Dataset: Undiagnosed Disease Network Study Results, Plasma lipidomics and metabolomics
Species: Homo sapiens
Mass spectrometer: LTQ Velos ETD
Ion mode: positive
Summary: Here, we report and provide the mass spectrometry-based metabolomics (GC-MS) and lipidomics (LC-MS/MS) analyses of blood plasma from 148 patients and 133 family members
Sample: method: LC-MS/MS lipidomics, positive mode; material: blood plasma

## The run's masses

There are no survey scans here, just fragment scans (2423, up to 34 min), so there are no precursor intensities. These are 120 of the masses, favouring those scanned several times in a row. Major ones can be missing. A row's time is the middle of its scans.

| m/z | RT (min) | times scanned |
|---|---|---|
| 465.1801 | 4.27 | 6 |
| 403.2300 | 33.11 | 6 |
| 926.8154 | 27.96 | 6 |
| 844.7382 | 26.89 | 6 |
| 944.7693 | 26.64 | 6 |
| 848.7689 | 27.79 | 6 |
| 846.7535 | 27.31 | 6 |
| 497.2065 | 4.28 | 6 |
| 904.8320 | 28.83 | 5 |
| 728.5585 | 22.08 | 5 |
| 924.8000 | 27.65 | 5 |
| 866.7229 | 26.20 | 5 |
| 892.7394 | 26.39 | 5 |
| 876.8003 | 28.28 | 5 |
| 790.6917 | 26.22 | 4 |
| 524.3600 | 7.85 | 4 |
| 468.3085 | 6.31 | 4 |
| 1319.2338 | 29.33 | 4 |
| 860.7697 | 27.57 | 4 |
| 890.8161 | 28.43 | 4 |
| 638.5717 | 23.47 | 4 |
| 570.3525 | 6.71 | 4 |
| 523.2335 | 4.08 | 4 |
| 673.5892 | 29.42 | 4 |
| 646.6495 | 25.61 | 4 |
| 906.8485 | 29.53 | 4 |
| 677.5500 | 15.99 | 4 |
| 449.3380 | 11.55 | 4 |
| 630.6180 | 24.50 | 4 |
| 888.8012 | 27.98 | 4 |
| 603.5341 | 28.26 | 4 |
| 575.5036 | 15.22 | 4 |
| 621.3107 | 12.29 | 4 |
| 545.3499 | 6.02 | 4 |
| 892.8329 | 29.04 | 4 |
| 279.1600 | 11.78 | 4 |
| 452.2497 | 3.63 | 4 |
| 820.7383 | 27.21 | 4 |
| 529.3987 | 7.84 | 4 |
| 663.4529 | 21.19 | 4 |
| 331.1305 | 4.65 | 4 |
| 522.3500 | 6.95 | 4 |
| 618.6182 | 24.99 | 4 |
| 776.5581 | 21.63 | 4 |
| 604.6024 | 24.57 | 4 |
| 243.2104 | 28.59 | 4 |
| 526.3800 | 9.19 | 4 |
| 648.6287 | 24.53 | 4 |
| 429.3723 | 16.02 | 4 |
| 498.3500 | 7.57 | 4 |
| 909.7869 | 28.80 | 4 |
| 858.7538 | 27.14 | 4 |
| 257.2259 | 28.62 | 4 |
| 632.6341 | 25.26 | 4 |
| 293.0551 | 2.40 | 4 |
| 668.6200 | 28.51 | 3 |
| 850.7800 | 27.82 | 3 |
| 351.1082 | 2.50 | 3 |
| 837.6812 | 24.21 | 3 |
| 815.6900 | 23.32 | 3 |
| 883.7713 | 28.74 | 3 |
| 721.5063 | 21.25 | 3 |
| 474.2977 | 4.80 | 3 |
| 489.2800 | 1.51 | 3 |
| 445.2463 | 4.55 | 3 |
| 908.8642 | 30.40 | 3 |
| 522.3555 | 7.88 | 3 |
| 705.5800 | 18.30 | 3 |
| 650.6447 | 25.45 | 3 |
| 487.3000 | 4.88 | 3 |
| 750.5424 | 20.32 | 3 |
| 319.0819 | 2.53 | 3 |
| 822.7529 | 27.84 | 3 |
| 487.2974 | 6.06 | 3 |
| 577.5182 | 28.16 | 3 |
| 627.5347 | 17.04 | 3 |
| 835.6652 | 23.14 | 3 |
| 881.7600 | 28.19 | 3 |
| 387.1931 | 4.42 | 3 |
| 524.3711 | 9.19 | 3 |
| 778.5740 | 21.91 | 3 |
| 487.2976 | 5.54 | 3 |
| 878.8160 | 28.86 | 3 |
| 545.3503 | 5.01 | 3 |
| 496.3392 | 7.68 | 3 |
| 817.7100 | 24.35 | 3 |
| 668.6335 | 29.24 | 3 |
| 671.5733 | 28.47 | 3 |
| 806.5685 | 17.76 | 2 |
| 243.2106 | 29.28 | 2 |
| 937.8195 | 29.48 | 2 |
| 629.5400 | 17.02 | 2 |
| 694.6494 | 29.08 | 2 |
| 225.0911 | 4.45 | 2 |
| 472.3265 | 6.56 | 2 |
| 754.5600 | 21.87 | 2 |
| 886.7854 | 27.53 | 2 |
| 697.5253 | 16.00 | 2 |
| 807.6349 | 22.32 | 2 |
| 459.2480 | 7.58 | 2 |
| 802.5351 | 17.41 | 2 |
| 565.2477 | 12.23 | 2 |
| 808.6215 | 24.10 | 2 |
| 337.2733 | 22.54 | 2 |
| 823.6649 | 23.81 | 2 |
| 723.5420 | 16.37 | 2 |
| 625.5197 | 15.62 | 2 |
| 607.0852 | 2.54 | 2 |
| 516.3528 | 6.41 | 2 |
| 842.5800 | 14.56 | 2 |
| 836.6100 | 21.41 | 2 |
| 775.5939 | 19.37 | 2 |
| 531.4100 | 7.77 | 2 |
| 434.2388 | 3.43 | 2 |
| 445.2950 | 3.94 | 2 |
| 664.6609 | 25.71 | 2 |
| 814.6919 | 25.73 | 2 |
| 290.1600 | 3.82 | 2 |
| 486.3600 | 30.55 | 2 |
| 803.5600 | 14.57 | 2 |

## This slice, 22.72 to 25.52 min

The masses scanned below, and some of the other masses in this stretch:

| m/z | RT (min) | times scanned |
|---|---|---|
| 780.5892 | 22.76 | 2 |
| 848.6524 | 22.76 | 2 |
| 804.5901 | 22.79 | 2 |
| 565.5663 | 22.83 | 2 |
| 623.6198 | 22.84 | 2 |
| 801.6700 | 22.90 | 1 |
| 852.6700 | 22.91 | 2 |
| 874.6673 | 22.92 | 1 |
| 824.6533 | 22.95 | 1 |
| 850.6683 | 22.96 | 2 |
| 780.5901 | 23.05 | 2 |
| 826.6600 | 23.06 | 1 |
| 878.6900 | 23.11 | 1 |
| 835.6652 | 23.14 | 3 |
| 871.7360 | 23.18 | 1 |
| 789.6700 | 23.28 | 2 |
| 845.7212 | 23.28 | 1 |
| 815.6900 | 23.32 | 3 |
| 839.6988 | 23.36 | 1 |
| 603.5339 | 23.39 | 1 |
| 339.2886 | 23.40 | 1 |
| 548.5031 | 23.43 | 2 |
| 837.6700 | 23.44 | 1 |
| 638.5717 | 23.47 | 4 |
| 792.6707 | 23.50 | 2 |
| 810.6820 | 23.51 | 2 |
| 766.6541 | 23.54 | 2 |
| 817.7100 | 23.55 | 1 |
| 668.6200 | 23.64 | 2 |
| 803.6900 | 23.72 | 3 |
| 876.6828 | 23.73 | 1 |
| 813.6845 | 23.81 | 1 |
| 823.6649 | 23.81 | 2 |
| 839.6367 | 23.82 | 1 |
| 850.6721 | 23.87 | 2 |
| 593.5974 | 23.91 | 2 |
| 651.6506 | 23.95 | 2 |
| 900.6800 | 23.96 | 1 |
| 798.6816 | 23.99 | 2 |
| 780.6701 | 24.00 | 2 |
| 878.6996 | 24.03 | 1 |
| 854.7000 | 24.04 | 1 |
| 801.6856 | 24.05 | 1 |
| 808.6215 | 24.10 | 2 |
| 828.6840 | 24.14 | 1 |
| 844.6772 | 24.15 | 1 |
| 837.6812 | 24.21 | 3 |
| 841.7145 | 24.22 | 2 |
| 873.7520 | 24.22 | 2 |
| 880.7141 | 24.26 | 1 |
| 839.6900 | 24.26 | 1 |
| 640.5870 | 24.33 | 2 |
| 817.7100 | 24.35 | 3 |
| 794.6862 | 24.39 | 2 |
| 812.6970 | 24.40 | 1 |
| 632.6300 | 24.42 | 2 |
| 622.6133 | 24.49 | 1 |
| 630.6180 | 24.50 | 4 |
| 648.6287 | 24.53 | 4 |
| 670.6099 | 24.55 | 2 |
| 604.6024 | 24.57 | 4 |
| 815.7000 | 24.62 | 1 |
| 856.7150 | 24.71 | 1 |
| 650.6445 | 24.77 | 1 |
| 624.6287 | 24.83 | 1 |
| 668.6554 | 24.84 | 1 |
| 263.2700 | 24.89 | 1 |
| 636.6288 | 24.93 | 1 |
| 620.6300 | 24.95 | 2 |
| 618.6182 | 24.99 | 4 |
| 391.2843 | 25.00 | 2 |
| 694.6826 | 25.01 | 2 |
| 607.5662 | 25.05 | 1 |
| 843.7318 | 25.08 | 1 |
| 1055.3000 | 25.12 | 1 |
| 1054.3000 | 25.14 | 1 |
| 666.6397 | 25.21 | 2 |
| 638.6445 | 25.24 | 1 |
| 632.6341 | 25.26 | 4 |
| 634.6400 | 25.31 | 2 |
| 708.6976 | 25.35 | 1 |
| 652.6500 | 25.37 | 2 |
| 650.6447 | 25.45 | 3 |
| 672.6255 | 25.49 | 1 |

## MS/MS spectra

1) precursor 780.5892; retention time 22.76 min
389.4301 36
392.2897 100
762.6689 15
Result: The ion is C45H83NO7P+. This scan alone may not settle the call.

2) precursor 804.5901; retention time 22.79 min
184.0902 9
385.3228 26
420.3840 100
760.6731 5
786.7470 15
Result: The ion is C47H83NO7P+. This scan alone may not settle the call. Estimated probability 0.98.
Annotated peaks: 420.3840: C27H50NO2+

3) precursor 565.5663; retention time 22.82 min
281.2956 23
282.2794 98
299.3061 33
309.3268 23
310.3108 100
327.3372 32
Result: [M+H]+ of C36H72N2O2; probably N-[2-(hexadecanoylamino)ethyl]octadecanamide, CCCCCCCCCCCCCCCCCC(=O)NCCNC(=O)CCCCCCCCCCCCCCC or a near isomer. Estimated probability 0.73.
Annotated peaks: 281.2956: C18H37N2+; 282.2794: C18H36NO+; 299.3061: C18H39N2O+; 309.3268: C20H41N2+; 310.3108: C20H40NO+; 327.3372: C20H43N2O+

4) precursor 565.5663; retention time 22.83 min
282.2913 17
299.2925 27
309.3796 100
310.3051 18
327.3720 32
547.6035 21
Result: The ion is C36H73N2O2+. This scan alone may not settle the call. Some main peaks are unassigned, so the spectrum may be mixed.

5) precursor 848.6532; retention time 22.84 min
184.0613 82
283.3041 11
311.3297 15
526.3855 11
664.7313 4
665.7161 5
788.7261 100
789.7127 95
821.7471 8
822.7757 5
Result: The ion is C50H91NO7P+. This scan alone may not settle the call. Some main peaks are unassigned, so the spectrum may be mixed.

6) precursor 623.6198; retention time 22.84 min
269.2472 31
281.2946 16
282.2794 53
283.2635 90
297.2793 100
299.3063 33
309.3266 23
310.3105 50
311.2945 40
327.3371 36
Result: Likely inorganic or metal-containing ion. This scan alone may not settle the call. Estimated probability 0.78.

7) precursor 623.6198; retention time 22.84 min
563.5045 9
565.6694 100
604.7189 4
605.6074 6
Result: Likely inorganic or metal-containing ion. Estimated probability 0.65.

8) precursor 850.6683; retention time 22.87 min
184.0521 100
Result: Tentatively the lipid PC 42:3 (C50H94NO8P, [M+H-H2O]+). This scan alone may not settle the call. Estimated probability 0.69.

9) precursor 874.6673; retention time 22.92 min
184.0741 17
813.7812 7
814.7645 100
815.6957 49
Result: Tentative composition C52H93NO7P+. This scan alone may not settle the call.

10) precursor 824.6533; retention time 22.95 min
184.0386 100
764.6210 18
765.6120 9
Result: Tentatively the lipid PC O-40:4 (C48H90NO7P, [M+H]+). Estimated probability 0.67.
Annotated peaks: 184.0386: C11H6NO2+

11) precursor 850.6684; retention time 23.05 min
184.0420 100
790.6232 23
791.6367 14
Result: Tentative composition C50H93NO7P+. This scan alone may not settle the call.

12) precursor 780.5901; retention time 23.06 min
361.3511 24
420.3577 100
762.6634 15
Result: Tentative composition C45H83NO7P+. This scan alone may not settle the call.

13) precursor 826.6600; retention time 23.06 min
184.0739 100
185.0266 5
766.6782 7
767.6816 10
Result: Tentative composition C48H91NO7P+. What was isolated is the M+2 isotope of that ion. Estimated probability 0.59.

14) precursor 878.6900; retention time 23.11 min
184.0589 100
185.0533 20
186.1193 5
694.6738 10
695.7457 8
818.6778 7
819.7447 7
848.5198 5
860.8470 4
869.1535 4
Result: Tentative composition C52H95NO7P+. What was isolated is the M+2 isotope of that ion.

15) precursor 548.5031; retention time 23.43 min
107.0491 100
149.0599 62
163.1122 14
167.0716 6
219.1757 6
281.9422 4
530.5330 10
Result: [M+NH4]+ of C35H62O3; probably Irganox 1076, CCCCCCCCCCCCCCCCCCOC(=O)CCc1cc(C(C)(C)C)c(O)c(C(C)(C)C)c1 or a near isomer. This scan alone may not settle the call. Estimated probability 0.73.
Annotated peaks: 107.0491: C7H7O+; 149.0599: C9H9O2+; 163.1122: C11H15O+
Chance of each structure for C35H62O3 [M+NH4]+: Irganox 1076, CCCCCCCCCCCCCCCCCCOC(=O)CCc1cc(C(C)(C)C)c(O)c(C(C)(C)C)c1: 0.35; docosyl 3-(3-tert-butyl-4-hydroxyphenyl)propanoate, CCCCCCCCCCCCCCCCCCCCCCOC(=O)CCc1ccc(O)c(C(C)(C)C)c1: 0.11; hexacosyl 3-(4-hydroxyphenyl)propanoate, CCCCCCCCCCCCCCCCCCCCCCCCCCOC(=O)CCc1ccc(O)cc1: 0.06; CCCCCCCCCCCCCCC(CCC)OC(=O)CCc1cc(C(C)(C)C)c(O)c(C(C)(C)C)c1: 0.04; CCCCCCCCCCCC(CCCCCC)OC(=O)CCc1cc(C(C)(C)C)c(O)c(C(C)(C)C)c1: 0.03; something else: 0.41

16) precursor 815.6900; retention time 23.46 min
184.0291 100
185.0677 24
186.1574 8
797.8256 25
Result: Tentatively the lipid SM 42:2;O2 (C47H93N2O6P, [M+H]+). What was isolated is the M+2 isotope of that ion. Estimated probability 0.63.

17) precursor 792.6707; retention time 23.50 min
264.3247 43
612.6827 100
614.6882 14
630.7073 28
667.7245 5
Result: The ion is C48H90NO7+. This scan alone may not settle the call.

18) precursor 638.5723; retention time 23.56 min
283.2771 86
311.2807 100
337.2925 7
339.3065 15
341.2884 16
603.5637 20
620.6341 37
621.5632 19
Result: The ion is C39H76NO5+. This scan alone may not settle the call.

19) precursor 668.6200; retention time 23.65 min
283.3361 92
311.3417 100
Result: Tentative composition C41H82NO5+. This scan alone may not settle the call.

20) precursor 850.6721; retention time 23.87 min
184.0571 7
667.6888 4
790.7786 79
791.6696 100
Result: The ion is C50H93NO7P+. This scan alone may not settle the call. Estimated probability 0.92.
Annotated peaks: 791.6696: C49H92O5P+ loss of CHNO2

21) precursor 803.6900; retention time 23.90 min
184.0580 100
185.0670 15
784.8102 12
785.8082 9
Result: Tentative composition C46H94N2O6P+. What was isolated is the M+2 isotope of that ion.

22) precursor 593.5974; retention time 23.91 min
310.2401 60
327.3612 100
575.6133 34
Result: Tentative composition C38H77N2O2+. This scan alone may not settle the call. Estimated probability 0.87.
Annotated peaks: 327.3612: C22H47O+
Chance of each structure for C38H76N2O2 [M+H]+: CCCCCCCCCCCCCCCCCC(=O)NCCNC(=O)CCCCCCCCCCCCCCCCC: 0.27; something else: 0.73

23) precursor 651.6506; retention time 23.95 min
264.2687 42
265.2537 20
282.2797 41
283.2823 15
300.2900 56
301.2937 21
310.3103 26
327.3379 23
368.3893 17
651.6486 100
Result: Likely inorganic or metal-containing ion. This scan alone may not settle the call. Estimated probability 0.78.

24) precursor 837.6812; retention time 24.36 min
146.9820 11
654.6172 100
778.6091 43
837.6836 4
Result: Probably SM 42:1;O2, C47H95N2O6P, as [M+Na]+. Estimated probability 0.83.
Annotated peaks: 146.9820: C2H5NaO4P+; 778.6091: C44H86NNaO6P+ loss of C3H9N; 837.6836: C47H95N2NaO6P+ precursor

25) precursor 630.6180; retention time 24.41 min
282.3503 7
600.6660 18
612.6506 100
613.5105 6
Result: The ion is C42H80NO2+. This scan alone may not settle the call. Some main peaks are unassigned, so the spectrum may be mixed.

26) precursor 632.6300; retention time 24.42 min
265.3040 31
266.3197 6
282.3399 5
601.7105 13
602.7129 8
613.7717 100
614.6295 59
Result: Likely inorganic or metal-containing ion. This scan alone may not settle the call. Estimated probability 0.78.

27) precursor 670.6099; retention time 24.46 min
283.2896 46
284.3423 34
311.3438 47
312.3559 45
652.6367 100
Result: Tentative composition C42H81NNaO3+. This ion alone may not settle the call.

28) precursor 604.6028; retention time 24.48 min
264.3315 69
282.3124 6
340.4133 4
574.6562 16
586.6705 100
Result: Tentative composition C40H78NO2+. This scan alone may not settle the call. Some main peaks are unassigned, so the spectrum may be mixed.

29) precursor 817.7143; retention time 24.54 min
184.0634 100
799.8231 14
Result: Tentative composition C47H98N2O6P+. This scan alone may not settle the call.

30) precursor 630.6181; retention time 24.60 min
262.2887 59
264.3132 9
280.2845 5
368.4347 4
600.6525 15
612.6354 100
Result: The ion is C42H80NO2+. This scan alone may not settle the call. Some main peaks are unassigned, so the spectrum may be mixed.

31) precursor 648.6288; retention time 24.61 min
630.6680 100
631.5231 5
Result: The ion is C42H82NO3+. This scan alone may not settle the call. Some main peaks are unassigned, so the spectrum may be mixed.

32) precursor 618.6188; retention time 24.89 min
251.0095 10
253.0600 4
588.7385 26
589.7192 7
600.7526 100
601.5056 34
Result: The ion is C41H80NO2+. This scan alone may not settle the call. Some main peaks are unassigned, so the spectrum may be mixed.

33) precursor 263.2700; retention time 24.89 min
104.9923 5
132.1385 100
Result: Tentative composition C14H35N2O2+. Estimated probability 0.74.
Annotated peaks: 132.1385: C7H18NO+ loss of C7H17NO

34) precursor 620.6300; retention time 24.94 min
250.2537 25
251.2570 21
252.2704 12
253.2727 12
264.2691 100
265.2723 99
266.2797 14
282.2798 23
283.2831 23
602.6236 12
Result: Likely inorganic or metal-containing ion. This scan alone may not settle the call. Estimated probability 0.76.

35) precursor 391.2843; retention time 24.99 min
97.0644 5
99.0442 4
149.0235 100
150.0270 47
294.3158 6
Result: [M+H]+ of C24H38O4; a weak lead is Dioctyl Phthalate, CCCCCCCCOC(=O)c1ccccc1C(=O)OCCCCCCCC or something close to it. Estimated probability 0.58.
Annotated peaks: 97.0644: C6H9O+; 99.0442: C5H7O2+; 149.0235: C8H5O3+
Chance of each structure for C24H38O4 [M+H]+: Dioctyl Phthalate, CCCCCCCCOC(=O)c1ccccc1C(=O)OCCCCCCCC: 0.07; Di-n-2-propylpentylphthalate, CCCC(CCC)COC(=O)c1ccccc1C(=O)OCC(CCC)CCC: 0.07; Diisooctyl phthalate, CC(C)CCCCCOC(=O)c1ccccc1C(=O)OCCCCCC(C)C: 0.06; something else: 0.80

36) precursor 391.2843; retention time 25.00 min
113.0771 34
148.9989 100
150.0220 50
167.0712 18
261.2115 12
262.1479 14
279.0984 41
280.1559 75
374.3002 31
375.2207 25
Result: Tentative composition C24H39O4+. Some main peaks are unassigned, so the spectrum may be mixed.

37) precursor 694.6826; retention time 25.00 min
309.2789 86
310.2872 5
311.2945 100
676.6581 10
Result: Ranked ion formulas (unconfirmed): C43H88N3O3+, score 0.24. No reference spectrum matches.

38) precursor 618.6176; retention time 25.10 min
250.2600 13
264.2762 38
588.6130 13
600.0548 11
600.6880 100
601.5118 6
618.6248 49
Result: The ion is C41H80NO2+. This scan alone may not settle the call. Some main peaks are unassigned, so the spectrum may be mixed.

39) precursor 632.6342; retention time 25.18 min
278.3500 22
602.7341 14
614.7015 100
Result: Tentative composition C42H82NO2+. This scan alone may not settle the call. Some main peaks are unassigned, so the spectrum may be mixed.

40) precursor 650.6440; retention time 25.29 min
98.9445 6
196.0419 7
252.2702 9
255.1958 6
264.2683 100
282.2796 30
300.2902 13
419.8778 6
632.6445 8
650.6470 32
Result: Fragments are those of a ceramide. Mass fits Cer 18:1;O2/24:0, C42H83NO3, as [M+H]+. Double-bond positions are not determined.
Annotated peaks: 255.1958: C15H27O3+; 264.2683: C18H34N+; 282.2796: C18H36NO+; 300.2902: C18H38NO2+; 650.6470: C42H84NO3+ precursor

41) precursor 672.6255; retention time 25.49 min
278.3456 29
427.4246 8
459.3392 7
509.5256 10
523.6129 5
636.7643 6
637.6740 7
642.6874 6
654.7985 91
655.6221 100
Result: Elutes with scan 40, and together they fit one molecule, C42H83NO3, as [M+H]+ there and [M+Na]+ here. So this ion is probably C42H83NNaO3+.

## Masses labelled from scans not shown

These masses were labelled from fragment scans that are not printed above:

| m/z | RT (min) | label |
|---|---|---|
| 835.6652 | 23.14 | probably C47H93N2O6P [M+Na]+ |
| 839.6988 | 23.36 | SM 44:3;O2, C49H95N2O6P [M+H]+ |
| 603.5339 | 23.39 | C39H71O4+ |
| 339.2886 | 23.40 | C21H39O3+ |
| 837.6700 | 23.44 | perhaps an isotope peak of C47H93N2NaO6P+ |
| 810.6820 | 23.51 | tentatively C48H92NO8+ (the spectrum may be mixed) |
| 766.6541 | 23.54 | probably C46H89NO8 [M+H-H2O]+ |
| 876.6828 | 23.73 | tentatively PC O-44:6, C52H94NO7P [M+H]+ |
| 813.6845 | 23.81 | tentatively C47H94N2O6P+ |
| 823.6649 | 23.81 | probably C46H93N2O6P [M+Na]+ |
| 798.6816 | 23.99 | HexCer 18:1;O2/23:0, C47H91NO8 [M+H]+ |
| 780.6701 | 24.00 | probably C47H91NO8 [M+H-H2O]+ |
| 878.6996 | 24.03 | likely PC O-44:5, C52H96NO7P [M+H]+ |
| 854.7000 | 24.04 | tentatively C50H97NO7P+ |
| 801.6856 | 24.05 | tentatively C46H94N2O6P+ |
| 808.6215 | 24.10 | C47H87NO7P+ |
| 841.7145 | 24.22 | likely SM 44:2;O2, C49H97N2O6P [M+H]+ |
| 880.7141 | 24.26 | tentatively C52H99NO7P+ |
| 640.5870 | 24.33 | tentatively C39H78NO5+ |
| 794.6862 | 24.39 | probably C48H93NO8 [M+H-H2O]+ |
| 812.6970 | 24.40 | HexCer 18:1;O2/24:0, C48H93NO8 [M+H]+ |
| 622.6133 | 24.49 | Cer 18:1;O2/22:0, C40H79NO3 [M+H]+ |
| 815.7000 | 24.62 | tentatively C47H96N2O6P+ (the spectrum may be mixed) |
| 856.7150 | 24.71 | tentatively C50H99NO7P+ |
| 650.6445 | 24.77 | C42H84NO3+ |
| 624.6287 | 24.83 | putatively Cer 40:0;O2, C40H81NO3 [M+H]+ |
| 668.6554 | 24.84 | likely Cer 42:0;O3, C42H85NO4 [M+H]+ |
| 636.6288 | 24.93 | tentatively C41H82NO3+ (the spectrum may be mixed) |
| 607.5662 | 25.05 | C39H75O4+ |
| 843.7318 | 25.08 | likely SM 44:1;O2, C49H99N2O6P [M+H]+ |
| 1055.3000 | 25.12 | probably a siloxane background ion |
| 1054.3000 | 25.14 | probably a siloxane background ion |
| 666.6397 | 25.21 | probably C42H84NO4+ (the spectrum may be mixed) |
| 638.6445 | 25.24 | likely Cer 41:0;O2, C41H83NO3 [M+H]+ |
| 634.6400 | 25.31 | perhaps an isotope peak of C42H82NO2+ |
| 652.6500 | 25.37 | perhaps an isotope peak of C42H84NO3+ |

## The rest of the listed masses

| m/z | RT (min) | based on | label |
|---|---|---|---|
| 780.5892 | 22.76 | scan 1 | probably C45H83NO7P+ |
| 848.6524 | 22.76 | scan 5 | probably C50H91NO7P+ (the spectrum may be mixed) |
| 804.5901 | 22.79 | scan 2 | probably C47H83NO7P+ |
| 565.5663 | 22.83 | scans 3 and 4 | likely N-[2-(hexadecanoylamino)ethyl]octadecanamide or an isomer, C36H72N2O2 [M+H]+, usually a lab contaminant |
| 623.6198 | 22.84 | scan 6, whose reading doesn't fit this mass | unknown |
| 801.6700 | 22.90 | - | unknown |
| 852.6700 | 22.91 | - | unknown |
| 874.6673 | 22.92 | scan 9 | tentatively C52H93NO7P+ |
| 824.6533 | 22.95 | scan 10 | tentatively PC O-40:4, C48H90NO7P [M+H]+ |
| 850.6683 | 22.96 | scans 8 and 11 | tentatively PC 42:3, C50H94NO8P [M+H-H2O]+ |
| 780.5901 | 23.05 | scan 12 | tentatively C45H83NO7P+ |
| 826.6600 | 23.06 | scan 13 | perhaps an isotope peak of C48H91NO7P+ |
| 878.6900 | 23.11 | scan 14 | perhaps an isotope peak of C52H95NO7P+ |
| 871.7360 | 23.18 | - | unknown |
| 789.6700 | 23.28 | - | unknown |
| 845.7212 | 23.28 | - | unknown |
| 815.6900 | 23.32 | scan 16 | perhaps an isotope peak of C47H94N2O6P+ |
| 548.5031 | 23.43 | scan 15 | likely Irganox 1076 or an isomer, C35H62O3 [M+NH4]+, usually a lab contaminant |
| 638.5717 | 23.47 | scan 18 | probably C39H76NO5+ |
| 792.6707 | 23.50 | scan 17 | probably C48H90NO7+ |
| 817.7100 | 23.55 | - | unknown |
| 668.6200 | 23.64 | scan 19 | tentatively C41H82NO5+ |
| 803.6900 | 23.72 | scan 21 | perhaps an isotope peak of C46H94N2O6P+ |
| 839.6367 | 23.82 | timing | probably [M+K]+ of the molecule that gives 823.6649 (C46H93N2O6P) |
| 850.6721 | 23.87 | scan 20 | probably C50H93NO7P+ |
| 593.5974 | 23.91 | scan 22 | tentatively C38H77N2O2+ |
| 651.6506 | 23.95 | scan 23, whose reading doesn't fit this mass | unknown |
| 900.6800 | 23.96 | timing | probably [M+Na]+ of the molecule that gives 878.6996 (likely PC O-44:5) |
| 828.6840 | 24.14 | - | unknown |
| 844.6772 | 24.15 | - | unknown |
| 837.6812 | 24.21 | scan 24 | likely SM 42:1;O2, C47H95N2O6P [M+Na]+ |
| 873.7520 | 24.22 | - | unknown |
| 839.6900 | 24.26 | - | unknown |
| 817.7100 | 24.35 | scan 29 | tentatively C47H98N2O6P+ |
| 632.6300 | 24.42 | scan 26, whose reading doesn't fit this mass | unknown |
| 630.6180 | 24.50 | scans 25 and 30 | probably C42H80NO2+ (the spectrum may be mixed) |
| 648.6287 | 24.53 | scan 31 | probably C42H82NO3+ (the spectrum may be mixed) |
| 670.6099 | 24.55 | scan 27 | tentatively C42H81NNaO3+ |
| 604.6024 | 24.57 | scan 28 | tentatively C40H78NO2+ (the spectrum may be mixed) |
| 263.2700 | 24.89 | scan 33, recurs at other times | tentatively C14H35N2O2+ (perhaps background, or a peak's tail) |
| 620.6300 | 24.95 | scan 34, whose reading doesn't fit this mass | unknown |
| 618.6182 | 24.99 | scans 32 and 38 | probably C41H80NO2+ (the spectrum may be mixed) |
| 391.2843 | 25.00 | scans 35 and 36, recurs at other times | tentatively Dioctyl Phthalate or an isomer, C24H38O4 [M+H]+, usually a lab contaminant (perhaps background, or a peak's tail) |
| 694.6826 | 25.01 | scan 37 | unknown |
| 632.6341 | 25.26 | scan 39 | tentatively C42H82NO2+ (the spectrum may be mixed) |
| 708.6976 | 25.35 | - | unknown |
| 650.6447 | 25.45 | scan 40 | Cer 18:1;O2/24:0, C42H83NO3 [M+H]+ |
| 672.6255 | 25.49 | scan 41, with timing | probably [M+Na]+ of the molecule that gives 650.6447 (Cer 18:1;O2/24:0) |

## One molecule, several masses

- At 23.81 min, 2 masses probably come from one molecule, C46H93N2O6P: 823.6649 [M+Na]+ and 839.6367 [M+K]+.
- At 24.03 min, 2 masses probably come from one molecule, likely PC O-44:5 (C52H96NO7P): 878.6996 [M+H]+ and 900.6800 [M+Na]+.
- At 25.45 min, 2 masses probably come from one molecule, Cer 18:1;O2/24:0 (C42H83NO3): 650.6447 [M+H]+ and 672.6255 [M+Na]+.